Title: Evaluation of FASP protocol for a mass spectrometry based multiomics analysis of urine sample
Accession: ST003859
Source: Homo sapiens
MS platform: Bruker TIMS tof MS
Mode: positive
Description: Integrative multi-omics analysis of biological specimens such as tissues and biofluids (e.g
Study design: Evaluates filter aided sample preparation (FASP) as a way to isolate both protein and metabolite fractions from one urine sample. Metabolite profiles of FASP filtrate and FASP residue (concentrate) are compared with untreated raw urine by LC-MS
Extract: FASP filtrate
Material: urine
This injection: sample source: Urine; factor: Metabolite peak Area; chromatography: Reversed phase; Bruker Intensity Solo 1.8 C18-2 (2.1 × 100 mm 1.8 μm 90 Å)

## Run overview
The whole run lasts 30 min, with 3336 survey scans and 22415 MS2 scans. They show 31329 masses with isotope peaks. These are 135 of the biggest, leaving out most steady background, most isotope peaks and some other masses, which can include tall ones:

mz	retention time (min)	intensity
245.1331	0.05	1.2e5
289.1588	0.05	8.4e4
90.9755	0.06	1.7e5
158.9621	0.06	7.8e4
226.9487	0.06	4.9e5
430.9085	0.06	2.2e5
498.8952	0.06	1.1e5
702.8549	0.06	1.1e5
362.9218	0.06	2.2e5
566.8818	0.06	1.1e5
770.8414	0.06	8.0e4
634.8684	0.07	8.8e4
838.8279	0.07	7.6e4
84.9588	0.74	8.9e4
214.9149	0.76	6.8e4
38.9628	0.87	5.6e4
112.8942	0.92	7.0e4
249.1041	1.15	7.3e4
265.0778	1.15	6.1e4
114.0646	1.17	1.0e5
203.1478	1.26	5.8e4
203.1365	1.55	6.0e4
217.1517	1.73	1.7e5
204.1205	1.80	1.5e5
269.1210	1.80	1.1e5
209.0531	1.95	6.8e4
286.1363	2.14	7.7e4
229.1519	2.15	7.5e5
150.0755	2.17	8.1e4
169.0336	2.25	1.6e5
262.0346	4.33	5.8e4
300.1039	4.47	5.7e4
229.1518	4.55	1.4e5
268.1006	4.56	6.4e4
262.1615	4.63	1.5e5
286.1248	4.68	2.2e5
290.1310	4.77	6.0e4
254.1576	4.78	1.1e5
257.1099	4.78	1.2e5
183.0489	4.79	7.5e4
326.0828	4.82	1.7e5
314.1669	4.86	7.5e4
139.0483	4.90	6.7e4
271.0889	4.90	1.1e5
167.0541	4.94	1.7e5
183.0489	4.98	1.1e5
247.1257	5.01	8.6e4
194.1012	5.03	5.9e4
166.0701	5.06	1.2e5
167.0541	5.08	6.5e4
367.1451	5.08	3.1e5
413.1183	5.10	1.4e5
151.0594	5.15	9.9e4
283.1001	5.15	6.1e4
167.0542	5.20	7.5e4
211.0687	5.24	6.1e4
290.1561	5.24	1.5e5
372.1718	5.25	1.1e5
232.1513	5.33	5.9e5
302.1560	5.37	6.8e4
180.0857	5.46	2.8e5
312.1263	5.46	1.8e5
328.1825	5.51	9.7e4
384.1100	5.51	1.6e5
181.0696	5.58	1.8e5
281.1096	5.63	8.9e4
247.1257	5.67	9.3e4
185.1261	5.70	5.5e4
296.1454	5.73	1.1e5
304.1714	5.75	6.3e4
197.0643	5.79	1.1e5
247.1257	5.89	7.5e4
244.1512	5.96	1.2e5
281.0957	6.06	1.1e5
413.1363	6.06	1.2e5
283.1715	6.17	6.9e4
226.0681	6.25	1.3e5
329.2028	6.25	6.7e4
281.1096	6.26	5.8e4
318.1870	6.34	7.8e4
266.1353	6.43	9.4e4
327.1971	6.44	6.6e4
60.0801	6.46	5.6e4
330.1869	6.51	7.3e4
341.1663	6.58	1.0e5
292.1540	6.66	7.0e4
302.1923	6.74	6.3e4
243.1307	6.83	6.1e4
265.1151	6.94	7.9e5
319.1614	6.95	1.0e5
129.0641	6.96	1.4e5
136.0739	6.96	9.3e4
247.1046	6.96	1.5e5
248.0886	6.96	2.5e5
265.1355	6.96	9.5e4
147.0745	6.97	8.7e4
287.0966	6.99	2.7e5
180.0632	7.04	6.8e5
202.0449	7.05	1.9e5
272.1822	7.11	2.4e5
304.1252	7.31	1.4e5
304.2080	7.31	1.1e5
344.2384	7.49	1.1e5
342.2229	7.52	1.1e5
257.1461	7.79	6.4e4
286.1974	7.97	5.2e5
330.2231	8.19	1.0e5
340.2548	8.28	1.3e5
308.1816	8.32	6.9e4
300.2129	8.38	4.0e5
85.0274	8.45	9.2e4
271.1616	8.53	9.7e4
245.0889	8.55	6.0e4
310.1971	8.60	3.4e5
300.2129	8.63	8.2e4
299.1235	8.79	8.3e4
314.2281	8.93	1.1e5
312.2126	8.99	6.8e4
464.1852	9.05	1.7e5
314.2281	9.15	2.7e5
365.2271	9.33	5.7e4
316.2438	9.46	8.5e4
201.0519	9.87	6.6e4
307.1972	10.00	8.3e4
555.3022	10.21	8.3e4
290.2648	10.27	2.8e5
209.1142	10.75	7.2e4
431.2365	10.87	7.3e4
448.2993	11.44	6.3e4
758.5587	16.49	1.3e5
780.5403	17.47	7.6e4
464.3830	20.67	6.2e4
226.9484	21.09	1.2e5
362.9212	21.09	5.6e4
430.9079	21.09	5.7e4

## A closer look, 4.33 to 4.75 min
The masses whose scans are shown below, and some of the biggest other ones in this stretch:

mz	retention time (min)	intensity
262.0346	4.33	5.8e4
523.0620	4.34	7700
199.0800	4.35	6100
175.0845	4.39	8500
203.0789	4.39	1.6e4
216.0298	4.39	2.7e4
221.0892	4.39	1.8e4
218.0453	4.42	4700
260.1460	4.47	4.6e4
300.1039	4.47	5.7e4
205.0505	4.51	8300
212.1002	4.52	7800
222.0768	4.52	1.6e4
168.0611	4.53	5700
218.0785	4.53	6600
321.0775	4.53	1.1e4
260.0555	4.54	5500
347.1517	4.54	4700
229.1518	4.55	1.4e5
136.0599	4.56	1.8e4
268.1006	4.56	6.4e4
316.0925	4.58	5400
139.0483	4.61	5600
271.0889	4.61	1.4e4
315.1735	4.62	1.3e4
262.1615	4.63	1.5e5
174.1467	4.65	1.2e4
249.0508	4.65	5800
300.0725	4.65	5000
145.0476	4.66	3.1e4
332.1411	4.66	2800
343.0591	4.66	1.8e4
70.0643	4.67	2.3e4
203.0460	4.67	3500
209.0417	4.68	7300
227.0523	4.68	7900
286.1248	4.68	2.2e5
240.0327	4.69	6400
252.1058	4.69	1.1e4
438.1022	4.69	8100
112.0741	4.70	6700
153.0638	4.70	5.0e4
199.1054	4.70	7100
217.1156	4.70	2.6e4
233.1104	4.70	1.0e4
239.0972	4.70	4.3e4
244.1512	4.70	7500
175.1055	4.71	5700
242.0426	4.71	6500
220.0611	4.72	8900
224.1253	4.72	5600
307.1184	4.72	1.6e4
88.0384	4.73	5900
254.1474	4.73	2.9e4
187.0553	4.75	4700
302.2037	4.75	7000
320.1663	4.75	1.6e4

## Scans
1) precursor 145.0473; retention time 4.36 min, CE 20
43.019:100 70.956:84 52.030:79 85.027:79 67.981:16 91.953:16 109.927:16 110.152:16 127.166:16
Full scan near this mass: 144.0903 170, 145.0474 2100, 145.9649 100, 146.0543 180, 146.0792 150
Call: Losses from the precursor: C2H4O2 to 85.027. Ion formula probably C6H9O4+. A better scan would help confirm this. Confidence 0.84.

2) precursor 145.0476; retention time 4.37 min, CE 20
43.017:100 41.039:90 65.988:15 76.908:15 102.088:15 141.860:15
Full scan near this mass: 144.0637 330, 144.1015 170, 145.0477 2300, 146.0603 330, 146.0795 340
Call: Ion formula C6H9O4+; adduct and structure open. A better scan would help confirm this. Confidence 0.95.

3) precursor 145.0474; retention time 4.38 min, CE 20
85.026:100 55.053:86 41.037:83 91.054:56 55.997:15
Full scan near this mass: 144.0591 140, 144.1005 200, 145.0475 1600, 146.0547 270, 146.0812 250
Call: Losses from the precursor: C2H4O2 to 85.026. Ion formula C6H9O4+; adduct and structure open. A better scan would help confirm this. Confidence 0.90.

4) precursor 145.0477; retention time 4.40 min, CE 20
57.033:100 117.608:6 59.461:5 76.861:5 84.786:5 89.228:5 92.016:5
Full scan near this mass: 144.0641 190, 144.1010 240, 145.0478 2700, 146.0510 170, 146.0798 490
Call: Ion formula C6H9O4+; adduct and structure open. A better scan would help confirm this. Confidence 0.95.

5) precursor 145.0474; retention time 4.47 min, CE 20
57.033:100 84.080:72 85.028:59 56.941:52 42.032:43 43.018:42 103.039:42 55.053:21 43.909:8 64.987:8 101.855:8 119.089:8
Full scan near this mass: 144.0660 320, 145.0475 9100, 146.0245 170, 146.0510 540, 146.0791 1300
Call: Low-mass fragments fit 57.033 C3H5O+, 55.053 C4H7+.

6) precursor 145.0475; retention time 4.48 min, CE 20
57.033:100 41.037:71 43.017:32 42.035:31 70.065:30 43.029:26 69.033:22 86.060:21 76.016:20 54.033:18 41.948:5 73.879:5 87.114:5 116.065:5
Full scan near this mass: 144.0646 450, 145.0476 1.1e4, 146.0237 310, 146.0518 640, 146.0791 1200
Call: Low-mass fragments fit 57.033 C3H5O+, 54.033 C3H4N+, 43.017 C2H3O+, 42.035 C2H4N+, 41.037 C3H5+.

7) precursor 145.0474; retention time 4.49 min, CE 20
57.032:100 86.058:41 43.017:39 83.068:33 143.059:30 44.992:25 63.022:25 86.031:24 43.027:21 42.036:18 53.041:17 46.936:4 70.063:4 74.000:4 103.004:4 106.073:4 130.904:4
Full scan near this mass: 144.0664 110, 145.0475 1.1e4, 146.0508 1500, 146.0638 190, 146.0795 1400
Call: Ion formula probably C6H9O4+. A better scan would help confirm this. Much of the strong signal is not assigned to this ion.

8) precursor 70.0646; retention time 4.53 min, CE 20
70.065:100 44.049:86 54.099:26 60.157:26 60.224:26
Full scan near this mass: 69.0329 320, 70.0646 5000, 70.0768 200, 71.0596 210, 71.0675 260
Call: Ion formula C4H8N+; adduct and structure open. Possibly formed in the source. Confidence 0.95.

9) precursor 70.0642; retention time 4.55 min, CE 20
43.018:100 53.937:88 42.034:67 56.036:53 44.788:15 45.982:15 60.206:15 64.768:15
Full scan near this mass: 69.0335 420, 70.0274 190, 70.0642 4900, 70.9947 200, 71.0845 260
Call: Losses from the precursor: C2H4 to 42.034. Ion formula probably C4H8N+. A better scan would help confirm this. Much of the strong signal is not assigned to this ion.

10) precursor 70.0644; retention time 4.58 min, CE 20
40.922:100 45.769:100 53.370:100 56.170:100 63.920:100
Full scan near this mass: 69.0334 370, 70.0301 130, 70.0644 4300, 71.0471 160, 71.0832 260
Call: Ion formula C4H8N+; adduct and structure open. Possibly formed in the source. Much of the strong signal is not assigned to this ion.

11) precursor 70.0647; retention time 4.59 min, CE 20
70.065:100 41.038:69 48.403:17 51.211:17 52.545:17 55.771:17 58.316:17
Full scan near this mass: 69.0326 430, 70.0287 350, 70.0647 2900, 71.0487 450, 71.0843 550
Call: Ion formula C4H8N+; adduct and structure open. A better scan would help confirm this.

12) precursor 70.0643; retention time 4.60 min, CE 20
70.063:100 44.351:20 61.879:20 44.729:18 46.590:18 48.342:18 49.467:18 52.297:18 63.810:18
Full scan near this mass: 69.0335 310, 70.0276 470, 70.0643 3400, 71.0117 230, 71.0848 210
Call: Ion formula C4H8N+; adduct and structure open. Possibly formed in the source.

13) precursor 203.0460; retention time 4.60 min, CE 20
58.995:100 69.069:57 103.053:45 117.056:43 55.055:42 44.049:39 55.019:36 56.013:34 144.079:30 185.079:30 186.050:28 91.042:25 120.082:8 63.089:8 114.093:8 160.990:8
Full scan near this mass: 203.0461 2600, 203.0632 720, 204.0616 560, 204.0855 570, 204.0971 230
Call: Low-mass fragments fit 69.069 C5H9+, 56.013 C2H2NO+, 55.055 C4H7+, 55.019 C3H3O+, 44.049 C2H6N+.

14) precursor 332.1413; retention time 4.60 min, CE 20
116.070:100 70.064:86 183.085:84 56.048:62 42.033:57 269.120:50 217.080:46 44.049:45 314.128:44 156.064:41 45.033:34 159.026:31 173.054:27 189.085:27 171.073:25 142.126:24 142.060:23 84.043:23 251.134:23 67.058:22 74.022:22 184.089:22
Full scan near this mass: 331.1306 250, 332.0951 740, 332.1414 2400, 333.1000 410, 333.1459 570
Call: Losses from the precursor: H2O to 314.128. Low-mass fragments fit 116.070 C5H10NO2+, 70.064 C4H8N+, 56.048 C3H6N+, 44.049 C2H6N+, 42.033 C2H4N+. Commonly read as 70.064 (proline immonium), though other structures fit. Ranked ion formulas (unconfirmed): C11H23N3NaO7+ 0.24; C13H22N3O7+ 0.16.

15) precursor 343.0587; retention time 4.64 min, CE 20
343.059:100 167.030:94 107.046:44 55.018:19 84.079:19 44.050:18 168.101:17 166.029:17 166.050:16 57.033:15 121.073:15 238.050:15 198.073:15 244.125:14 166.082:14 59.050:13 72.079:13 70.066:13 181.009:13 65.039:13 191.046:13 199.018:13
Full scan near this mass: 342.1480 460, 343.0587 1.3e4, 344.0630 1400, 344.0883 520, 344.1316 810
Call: Losses from the precursor: C6H10O5 to 181.009, C6H8O6 to 167.030. Low-mass fragments fit 84.079 C5H10N+, 59.050 C3H7O+, 57.033 C3H5O+, 55.018 C3H3O+, 44.050 C2H6N+. Commonly read as 84.079 (lysine or pipecolate immonium), though other structures fit.

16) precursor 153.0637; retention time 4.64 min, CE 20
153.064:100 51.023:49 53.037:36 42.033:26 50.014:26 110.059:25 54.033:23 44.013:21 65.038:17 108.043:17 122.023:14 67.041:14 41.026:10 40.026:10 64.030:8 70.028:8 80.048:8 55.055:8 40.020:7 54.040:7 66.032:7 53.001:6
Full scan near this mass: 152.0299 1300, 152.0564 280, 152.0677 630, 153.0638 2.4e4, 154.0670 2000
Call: C7H8N2O2, seen as [M+H]+; assigned to N1-Methyl-2-pyridone-5-carboxamide, Cn1cc(C(N)=O)ccc1=O. Confidence 0.94.
Ranked candidates for C7H8N2O2 [M+H]+: 94% N1-Methyl-2-pyridone-5-carboxamide, Cn1cc(C(N)=O)ccc1=O | 6% something else

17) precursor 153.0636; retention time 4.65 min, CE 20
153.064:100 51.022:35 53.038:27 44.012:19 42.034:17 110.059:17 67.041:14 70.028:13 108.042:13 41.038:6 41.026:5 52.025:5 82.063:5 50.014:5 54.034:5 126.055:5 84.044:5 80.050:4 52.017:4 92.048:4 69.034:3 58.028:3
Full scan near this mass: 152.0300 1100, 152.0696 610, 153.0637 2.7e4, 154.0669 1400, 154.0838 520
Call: C7H8N2O2, seen as [M+H]+; assigned to N1-Methyl-2-pyridone-5-carboxamide, Cn1cc(C(N)=O)ccc1=O. Confidence 0.97.
Ranked candidates for C7H8N2O2 [M+H]+: 97% N1-Methyl-2-pyridone-5-carboxamide, Cn1cc(C(N)=O)ccc1=O | 3% something else

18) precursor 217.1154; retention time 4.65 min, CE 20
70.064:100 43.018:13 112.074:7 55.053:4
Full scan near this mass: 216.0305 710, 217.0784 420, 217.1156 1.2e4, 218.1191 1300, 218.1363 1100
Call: [M+H]+ of C9H16N2O4, probably 2,5-Bis(acetylamino)pentanoic acid, CC(=O)NCCCC(NC(C)=O)C(=O)O. Confidence 0.82. Class: Carboxylic acids and derivatives.
Ranked candidates for C9H16N2O4 [M+H]+: 82% 2,5-Bis(acetylamino)pentanoic acid, CC(=O)NCCCC(NC(C)=O)C(=O)O | 18% something else

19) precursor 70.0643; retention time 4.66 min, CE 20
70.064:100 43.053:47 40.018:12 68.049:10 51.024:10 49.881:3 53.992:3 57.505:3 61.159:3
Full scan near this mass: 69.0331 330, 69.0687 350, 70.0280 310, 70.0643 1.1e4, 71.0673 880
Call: Losses from the precursor: HCN to 43.053. C4H8N+; most likely C4H7N as [M+H]+. No structure assigned. A better scan would help confirm this. Confidence 0.82.
Ranked candidates for C4H7N [M+H]+: 32% 1-Pyrroline, C1=NCCC1 | 5% Butyronitrile, CCCC#N | 63% something else

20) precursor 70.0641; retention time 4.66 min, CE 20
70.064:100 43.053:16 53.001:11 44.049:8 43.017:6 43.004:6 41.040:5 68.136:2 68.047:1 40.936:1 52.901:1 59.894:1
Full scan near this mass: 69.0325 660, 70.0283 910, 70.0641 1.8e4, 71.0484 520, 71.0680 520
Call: Losses from the precursor: HCN to 43.053. C4H8N+; most likely C4H7N as [M+H]+. No structure assigned. A better scan would help confirm this. Confidence 0.81.
Ranked candidates for C4H7N [M+H]+: 15% 1-Pyrroline, C1=NCCC1 | 4% Butyronitrile, CCCC#N | 81% something else

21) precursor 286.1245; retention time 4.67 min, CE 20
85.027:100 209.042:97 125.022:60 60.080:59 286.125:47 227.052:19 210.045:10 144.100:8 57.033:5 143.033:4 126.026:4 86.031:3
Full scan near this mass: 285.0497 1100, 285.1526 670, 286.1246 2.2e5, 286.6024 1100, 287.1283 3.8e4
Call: Losses from the precursor: C3H9N to 227.052. Tentatively 5-hydroxymethyl-2-furoylcarnitine, C[N+](C)(C)CC(CC(=O)[O-])OC(=O)c1ccc(CO)o1 (C13H19NO6, [M+H]+). Confidence 0.51.
Ranked candidates for C13H19NO6 [M+H]+: 51% 5-hydroxymethyl-2-furoylcarnitine, C[N+](C)(C)CC(CC(=O)[O-])OC(=O)c1ccc(CO)o1 | 6% C=C(C(=C)C(=O)OC(CC(=O)[O-])C[N+](C)(C)C)C(=O)O | 43% something else

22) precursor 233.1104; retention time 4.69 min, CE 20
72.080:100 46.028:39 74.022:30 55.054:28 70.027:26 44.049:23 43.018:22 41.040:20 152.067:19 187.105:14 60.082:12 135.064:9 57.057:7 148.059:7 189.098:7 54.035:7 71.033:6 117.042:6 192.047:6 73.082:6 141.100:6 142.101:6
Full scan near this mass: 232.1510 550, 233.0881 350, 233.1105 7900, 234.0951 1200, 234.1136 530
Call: C9H17N2O5+; most likely C9H16N2O5 as [M+H]+. No structure assigned. Confidence 0.96.

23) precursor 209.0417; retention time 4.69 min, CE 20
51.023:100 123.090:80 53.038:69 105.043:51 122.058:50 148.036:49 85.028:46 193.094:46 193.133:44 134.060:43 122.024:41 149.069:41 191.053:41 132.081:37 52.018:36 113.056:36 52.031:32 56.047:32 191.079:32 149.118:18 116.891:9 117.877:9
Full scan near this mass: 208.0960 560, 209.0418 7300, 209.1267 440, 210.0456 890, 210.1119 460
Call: Comes out with scan 21, whose fragments include this mass, so it may be a piece formed before the scan. Going by this scan only: Ion formula probably C8H10NaO5+. This ion alone may not settle the call. Much of the strong signal is not assigned to this ion.

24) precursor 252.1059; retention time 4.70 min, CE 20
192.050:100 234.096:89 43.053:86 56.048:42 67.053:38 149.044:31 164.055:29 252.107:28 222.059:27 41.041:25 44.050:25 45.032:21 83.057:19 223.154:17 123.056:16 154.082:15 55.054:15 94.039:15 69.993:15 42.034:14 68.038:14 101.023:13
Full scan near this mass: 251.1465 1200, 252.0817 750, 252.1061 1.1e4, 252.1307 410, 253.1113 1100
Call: Losses from the precursor: H2O to 234.096. Low-mass fragments fit 56.048 C3H6N+, 55.054 C4H7+, 45.032 C2H5O+, 44.050 C2H6N+, 43.053 C3H7+.

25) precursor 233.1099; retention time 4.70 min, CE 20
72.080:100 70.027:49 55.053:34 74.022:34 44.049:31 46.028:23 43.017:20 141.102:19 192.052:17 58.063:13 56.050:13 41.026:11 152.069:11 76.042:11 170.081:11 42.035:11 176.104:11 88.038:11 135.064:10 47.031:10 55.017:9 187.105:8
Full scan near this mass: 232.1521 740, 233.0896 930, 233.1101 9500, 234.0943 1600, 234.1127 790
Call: Ion formula probably C9H17N2O5+. Confidence 0.64. Class: Carboxylic acids and derivatives.

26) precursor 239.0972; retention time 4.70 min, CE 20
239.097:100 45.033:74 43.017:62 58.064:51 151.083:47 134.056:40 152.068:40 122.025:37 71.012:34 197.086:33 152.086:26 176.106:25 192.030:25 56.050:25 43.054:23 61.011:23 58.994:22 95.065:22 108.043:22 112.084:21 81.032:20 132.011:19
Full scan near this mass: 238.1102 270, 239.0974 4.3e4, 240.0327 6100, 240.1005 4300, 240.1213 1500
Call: Appears at about the same time as scan 18, and together they fit one molecule, C9H16N2O4, as [M+H]+ there and [M+Na]+ here. Losses from the precursor: C2H2O to 197.086. [M+Na]+ of C9H16N2O4, probably 2,5-Bis(acetylamino)pentanoic acid, CC(=O)NCCCC(NC(C)=O)C(=O)O. Confidence 0.80. Class: Carboxylic acids and derivatives. This ion alone may not settle the call.

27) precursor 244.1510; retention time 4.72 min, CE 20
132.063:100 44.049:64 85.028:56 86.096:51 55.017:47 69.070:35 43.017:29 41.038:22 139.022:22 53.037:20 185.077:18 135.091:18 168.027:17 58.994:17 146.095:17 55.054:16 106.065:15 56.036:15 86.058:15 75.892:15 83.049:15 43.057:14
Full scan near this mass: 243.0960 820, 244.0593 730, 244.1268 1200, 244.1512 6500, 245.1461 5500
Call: Losses from the precursor: C3H9N to 185.077. Ion formula probably C12H22NO4+. A better scan would help confirm this. Confidence 0.73.

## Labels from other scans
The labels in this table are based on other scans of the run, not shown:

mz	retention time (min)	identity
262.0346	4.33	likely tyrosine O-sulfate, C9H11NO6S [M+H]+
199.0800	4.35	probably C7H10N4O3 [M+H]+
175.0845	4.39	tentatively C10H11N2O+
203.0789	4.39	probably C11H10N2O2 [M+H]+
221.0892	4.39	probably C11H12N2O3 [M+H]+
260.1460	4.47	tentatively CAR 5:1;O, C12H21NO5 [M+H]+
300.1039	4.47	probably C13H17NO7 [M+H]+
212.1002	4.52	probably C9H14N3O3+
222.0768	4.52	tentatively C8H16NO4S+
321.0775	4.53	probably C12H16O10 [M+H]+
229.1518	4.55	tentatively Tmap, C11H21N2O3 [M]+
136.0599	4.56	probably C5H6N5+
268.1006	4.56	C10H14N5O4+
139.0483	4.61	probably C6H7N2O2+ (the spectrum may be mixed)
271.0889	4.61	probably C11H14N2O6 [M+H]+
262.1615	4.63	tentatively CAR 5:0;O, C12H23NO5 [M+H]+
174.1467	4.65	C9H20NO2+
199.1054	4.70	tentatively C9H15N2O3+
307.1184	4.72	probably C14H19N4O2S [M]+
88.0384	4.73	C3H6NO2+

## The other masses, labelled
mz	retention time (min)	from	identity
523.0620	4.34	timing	probably [2M+H]+ of the molecule that gives 262.0346 (likely tyrosine O-sulfate)
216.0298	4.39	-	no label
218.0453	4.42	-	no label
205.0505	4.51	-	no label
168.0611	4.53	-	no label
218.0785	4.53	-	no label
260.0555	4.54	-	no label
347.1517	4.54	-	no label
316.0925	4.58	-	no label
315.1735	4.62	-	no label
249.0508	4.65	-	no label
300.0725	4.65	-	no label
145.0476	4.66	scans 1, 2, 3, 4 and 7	tentatively C6H9O4+
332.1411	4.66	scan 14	no label
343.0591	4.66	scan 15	no label
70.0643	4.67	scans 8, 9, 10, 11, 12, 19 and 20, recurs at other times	probably C4H7N [M+H]+ (perhaps background, or a peak's tail)
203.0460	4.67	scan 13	no label
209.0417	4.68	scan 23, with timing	C8H10NaO5+, probably an in-source fragment of the molecule that gives 286.1248 (tentatively 5-hydroxymethyl-2-furoylcarnitine)
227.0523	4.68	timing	probably an in-source fragment of the molecule that gives 286.1248 (tentatively 5-hydroxymethyl-2-furoylcarnitine)
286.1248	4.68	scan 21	tentatively 5-hydroxymethyl-2-furoylcarnitine, C13H19NO6 [M+H]+
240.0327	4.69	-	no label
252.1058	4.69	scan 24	no label
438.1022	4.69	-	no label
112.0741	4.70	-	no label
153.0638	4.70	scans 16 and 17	N1-Methyl-2-pyridone-5-carboxamide, C7H8N2O2 [M+H]+
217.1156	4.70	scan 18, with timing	probably [M+H]+ of the molecule that gives 239.0972 (likely 2,5-Bis(acetylamino)pentanoic acid)
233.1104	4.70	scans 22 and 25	probably C9H16N2O5 [M+H]+
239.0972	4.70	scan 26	likely 2,5-Bis(acetylamino)pentanoic acid, C9H16N2O4 [M+Na]+
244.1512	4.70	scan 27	tentatively C12H22NO4+
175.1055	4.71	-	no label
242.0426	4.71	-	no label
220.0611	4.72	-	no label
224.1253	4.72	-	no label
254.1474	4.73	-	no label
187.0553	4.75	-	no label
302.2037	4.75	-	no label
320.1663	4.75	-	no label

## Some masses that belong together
- At 4.33 min, 2 masses probably come from one molecule, likely tyrosine O-sulfate (C9H11NO6S): 262.0346 [M+H]+ and 523.0620 [2M+H]+.
- At 4.68 min, 3 masses probably come from one molecule, tentatively 5-hydroxymethyl-2-furoylcarnitine (C13H19NO6): 286.1248 [M+H]+, 209.0417 fragment and 227.0523 fragment.
- At 4.70 min, 2 masses probably come from one molecule, likely 2,5-Bis(acetylamino)pentanoic acid (C9H16N2O4): 239.0972 [M+Na]+ and 217.1156 [M+H]+.